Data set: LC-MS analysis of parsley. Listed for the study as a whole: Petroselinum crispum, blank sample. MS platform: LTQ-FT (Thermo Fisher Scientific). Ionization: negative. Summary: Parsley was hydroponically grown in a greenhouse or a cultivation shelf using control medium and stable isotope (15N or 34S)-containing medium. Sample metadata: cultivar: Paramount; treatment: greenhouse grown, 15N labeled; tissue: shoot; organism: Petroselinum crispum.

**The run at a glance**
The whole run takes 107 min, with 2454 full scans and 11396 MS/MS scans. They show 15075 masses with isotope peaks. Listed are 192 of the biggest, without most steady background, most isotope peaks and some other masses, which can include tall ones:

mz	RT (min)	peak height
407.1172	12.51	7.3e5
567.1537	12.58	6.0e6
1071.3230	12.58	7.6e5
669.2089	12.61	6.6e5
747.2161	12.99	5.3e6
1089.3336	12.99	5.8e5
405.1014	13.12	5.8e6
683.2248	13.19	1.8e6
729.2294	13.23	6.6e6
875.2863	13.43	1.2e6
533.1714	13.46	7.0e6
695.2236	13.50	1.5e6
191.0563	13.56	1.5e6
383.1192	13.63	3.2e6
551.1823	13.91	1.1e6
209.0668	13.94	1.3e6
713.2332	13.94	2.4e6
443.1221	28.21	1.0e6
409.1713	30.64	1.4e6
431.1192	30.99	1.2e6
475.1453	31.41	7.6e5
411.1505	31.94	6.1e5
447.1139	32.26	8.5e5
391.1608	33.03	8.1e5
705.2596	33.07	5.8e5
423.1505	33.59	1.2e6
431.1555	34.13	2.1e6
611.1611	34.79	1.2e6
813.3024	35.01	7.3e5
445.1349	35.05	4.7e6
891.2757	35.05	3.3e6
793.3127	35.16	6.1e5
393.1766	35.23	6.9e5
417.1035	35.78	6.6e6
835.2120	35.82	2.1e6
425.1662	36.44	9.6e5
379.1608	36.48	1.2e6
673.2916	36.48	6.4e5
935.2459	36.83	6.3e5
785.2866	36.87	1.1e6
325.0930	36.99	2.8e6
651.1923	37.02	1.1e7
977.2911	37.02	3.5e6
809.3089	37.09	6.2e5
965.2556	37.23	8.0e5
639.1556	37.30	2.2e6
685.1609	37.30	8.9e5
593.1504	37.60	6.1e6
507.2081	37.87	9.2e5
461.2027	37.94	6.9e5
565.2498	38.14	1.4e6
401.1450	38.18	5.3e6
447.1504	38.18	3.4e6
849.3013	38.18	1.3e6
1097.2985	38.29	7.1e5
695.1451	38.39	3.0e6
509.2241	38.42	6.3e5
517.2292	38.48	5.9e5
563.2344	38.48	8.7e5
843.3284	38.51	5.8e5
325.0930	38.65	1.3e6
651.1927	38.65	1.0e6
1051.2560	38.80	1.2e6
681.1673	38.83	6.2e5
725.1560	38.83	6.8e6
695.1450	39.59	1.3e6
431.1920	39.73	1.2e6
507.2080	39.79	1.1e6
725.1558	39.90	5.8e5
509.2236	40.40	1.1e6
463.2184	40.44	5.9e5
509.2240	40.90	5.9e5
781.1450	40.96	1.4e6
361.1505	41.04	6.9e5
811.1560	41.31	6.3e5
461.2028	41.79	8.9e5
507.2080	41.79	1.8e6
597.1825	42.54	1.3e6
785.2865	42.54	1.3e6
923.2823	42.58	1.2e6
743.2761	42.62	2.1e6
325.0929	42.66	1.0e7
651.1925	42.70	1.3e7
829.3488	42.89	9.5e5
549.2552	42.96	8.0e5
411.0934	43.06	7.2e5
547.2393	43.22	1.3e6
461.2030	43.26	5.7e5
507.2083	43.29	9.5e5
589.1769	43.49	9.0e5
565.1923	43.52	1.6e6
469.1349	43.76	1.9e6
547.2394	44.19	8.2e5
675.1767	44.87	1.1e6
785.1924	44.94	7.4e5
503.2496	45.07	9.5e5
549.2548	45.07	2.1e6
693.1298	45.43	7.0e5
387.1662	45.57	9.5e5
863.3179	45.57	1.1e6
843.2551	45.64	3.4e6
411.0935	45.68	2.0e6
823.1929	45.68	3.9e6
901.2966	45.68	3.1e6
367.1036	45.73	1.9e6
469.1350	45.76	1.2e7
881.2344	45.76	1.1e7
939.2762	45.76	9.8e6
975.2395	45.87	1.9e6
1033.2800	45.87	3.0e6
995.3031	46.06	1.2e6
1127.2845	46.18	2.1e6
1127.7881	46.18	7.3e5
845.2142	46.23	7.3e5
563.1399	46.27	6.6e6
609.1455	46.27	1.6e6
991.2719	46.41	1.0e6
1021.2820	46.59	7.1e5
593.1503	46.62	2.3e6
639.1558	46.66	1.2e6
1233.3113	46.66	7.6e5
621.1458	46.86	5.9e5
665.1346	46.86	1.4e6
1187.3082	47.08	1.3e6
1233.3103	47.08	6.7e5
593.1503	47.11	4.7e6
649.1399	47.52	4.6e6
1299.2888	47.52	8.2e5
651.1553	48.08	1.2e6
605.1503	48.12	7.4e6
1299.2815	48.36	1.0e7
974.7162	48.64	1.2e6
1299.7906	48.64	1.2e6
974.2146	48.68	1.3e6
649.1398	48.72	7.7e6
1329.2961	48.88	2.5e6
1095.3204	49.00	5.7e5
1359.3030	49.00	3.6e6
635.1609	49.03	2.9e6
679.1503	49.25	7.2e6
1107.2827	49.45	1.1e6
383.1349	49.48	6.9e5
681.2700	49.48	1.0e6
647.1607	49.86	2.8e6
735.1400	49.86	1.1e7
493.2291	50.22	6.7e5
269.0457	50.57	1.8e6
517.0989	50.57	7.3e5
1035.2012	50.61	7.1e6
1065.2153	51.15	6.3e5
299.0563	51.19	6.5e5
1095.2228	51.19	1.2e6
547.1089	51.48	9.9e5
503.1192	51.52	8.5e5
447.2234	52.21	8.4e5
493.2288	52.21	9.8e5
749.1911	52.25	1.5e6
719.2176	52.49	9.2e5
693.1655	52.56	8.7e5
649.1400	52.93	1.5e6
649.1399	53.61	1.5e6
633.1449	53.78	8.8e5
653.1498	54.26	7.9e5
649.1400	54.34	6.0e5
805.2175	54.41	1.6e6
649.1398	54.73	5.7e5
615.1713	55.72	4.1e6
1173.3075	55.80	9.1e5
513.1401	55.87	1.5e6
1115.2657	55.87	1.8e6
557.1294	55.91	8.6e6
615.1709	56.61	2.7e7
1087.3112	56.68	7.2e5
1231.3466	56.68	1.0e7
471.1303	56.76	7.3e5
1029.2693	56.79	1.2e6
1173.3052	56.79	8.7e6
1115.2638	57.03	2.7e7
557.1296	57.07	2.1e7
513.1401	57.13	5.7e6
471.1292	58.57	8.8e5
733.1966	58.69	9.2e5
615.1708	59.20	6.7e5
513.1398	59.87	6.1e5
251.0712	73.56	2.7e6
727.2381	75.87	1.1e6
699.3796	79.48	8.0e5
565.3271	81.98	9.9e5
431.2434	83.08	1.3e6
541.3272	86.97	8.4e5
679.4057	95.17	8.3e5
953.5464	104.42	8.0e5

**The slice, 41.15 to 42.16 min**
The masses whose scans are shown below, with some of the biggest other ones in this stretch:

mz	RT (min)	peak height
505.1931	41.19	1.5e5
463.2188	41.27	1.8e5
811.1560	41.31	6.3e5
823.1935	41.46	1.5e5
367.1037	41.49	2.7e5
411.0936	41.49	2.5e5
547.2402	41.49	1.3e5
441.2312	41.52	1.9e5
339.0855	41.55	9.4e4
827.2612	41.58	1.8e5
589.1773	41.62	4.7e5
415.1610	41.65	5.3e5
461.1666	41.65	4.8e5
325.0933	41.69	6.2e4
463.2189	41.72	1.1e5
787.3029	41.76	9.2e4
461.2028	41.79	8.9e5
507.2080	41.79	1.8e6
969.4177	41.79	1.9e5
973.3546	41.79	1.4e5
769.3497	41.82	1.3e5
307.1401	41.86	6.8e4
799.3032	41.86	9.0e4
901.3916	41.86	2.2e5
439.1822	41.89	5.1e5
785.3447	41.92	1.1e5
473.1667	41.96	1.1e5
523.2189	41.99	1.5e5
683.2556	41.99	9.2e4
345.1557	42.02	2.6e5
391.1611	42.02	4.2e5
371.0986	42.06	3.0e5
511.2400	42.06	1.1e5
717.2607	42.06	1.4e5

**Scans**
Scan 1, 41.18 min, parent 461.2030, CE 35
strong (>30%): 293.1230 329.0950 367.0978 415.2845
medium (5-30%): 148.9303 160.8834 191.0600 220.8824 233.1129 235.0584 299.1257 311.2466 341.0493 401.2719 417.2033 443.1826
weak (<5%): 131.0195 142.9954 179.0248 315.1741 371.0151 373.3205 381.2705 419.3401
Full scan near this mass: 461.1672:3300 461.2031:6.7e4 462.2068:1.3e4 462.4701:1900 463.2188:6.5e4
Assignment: Ion formula probably C21H33O11-. A better scan would help confirm this. Some main peaks are unassigned, so the spectrum may be mixed.

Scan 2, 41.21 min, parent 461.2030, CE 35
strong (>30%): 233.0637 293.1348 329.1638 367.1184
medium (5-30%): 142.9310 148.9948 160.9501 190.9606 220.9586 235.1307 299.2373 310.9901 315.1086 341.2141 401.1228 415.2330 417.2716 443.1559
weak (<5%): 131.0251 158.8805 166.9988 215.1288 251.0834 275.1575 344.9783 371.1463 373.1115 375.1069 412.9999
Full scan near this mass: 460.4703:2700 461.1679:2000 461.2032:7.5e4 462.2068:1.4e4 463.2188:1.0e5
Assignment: Ion formula probably C21H33O11-. A better scan would help confirm this. Some main peaks are unassigned, so the spectrum may be mixed.

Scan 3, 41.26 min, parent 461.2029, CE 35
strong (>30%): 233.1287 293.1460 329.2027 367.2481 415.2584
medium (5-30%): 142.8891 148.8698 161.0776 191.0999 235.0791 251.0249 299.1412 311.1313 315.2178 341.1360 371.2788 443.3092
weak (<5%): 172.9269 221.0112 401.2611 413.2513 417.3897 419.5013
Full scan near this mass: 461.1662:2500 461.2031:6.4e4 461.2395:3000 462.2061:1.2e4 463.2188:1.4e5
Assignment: Ion formula probably C21H33O11-. A better scan would help confirm this. Some main peaks are unassigned, so the spectrum may be mixed.

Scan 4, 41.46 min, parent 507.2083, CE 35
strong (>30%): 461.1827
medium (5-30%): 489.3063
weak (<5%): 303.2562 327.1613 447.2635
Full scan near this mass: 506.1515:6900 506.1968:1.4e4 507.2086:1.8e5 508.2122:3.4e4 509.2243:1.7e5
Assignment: Ion formula probably C22H35O13-. A better scan would help confirm this. Some main peaks are unassigned, so the spectrum may be mixed.

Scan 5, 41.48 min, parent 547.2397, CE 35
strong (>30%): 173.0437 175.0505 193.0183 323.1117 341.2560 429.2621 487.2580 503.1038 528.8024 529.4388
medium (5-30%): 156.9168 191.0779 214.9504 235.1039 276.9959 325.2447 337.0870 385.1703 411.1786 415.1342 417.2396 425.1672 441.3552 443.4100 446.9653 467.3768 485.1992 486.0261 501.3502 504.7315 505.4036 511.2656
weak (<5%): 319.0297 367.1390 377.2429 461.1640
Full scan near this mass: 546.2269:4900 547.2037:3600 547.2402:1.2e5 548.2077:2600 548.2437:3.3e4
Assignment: Ion formula probably C25H39O13-. A better scan would help confirm this. Some main peaks are unassigned, so the spectrum may be mixed.

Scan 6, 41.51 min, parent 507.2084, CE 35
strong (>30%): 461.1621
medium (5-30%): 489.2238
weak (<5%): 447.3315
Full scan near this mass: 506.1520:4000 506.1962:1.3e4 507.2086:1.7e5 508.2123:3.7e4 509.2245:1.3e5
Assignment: Ion formula probably C22H35O13-. A better scan would help confirm this.

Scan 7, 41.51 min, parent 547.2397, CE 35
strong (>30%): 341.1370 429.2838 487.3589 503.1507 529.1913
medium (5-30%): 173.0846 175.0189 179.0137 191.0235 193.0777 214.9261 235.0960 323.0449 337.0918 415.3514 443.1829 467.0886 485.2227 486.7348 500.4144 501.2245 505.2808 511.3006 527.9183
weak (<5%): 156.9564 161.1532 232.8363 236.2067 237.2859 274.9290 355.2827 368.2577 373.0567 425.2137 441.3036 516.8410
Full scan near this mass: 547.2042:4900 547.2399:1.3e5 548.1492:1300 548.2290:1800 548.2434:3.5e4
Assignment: Ion formula probably C25H39O13-. A better scan would help confirm this. Some main peaks are unassigned, so the spectrum may be mixed.

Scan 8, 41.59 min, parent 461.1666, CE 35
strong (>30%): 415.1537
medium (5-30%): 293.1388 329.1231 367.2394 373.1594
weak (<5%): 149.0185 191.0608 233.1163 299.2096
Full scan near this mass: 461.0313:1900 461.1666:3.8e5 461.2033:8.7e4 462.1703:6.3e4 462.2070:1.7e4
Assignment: Ion formula probably C20H29O12-. Some main peaks are unassigned, so the spectrum may be mixed.

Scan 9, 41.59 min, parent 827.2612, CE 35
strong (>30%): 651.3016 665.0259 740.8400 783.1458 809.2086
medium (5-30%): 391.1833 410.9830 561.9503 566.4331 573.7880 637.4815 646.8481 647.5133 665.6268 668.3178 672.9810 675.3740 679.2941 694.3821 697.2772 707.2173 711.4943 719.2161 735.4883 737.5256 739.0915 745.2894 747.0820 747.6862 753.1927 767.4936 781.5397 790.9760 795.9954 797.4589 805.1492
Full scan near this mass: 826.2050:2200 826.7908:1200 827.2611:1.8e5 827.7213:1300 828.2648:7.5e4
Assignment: Ion formula probably C37H47O21-. Some main peaks are unassigned, so the spectrum may be mixed.

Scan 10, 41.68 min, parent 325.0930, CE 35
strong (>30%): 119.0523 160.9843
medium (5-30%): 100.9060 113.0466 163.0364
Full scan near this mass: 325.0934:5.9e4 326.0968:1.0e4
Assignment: Ion formula probably C15H17O8-. A better scan would help confirm this. Some main peaks are unassigned, so the spectrum may be mixed.

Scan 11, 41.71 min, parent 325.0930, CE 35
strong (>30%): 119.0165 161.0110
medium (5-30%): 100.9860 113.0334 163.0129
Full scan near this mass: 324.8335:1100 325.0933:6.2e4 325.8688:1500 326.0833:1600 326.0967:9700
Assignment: Ion formula probably C15H17O8-. A better scan would help confirm this. Some main peaks are unassigned, so the spectrum may be mixed.

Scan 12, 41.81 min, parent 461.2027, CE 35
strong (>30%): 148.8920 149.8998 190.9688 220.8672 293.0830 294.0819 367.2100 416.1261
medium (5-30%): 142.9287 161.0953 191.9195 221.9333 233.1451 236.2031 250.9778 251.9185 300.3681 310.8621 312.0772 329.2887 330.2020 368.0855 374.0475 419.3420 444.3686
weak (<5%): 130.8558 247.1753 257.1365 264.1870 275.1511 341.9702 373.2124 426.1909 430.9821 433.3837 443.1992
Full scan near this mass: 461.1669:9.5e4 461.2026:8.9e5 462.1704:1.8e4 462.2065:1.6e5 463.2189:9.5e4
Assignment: Ion formula probably C21H33O11-. Some main peaks are unassigned, so the spectrum may be mixed.

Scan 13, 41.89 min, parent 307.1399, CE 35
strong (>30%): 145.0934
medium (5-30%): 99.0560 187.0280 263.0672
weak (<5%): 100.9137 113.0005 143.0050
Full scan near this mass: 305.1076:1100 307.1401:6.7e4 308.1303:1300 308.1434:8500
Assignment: Ion formula probably C13H23O8-. A better scan would help confirm this. Some main peaks are unassigned, so the spectrum may be mixed.

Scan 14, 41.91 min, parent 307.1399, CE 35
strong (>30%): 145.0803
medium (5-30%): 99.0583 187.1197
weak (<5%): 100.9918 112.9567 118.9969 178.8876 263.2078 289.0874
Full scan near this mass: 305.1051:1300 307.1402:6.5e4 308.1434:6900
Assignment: Ion formula probably C13H23O8-. A better scan would help confirm this. Some main peaks are unassigned, so the spectrum may be mixed.

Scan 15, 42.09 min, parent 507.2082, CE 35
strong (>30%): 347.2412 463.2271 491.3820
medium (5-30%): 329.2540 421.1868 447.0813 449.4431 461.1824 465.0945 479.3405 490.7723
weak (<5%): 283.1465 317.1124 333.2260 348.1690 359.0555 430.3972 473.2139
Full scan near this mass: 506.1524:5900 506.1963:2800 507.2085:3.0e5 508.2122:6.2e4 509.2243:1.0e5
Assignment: Ion formula probably C22H35O13-. Some main peaks are unassigned, so the spectrum may be mixed.

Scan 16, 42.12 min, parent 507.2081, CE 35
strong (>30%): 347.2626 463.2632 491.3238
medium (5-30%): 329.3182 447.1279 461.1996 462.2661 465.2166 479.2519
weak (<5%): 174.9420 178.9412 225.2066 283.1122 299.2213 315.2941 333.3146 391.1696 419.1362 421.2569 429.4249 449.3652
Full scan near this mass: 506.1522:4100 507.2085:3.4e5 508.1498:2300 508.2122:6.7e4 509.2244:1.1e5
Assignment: Ion formula probably C22H35O13-. Some main peaks are unassigned, so the spectrum may be mixed.

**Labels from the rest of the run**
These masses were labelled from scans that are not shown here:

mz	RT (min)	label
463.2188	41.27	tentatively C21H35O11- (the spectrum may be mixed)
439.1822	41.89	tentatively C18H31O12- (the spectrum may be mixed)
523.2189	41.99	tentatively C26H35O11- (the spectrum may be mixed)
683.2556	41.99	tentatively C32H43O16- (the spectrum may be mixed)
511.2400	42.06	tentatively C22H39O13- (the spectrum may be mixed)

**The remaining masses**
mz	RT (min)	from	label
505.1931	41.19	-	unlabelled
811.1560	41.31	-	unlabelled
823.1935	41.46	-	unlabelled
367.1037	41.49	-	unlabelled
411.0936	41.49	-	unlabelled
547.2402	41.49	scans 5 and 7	tentatively C25H39O13- (the spectrum may be mixed)
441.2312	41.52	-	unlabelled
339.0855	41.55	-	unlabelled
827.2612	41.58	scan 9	tentatively C37H47O21- (the spectrum may be mixed)
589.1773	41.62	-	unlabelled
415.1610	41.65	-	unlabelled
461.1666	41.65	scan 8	tentatively C20H29O12- (the spectrum may be mixed)
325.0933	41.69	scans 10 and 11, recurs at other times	tentatively C15H17O8- (the spectrum may be mixed) (perhaps background, or a peak's tail)
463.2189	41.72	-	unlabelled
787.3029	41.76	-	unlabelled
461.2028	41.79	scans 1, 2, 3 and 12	tentatively C21H33O11- (the spectrum may be mixed)
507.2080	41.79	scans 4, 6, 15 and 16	tentatively C22H35O13- (the spectrum may be mixed)
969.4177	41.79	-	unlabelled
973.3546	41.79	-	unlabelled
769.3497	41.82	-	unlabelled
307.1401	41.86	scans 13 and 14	tentatively C13H23O8- (the spectrum may be mixed)
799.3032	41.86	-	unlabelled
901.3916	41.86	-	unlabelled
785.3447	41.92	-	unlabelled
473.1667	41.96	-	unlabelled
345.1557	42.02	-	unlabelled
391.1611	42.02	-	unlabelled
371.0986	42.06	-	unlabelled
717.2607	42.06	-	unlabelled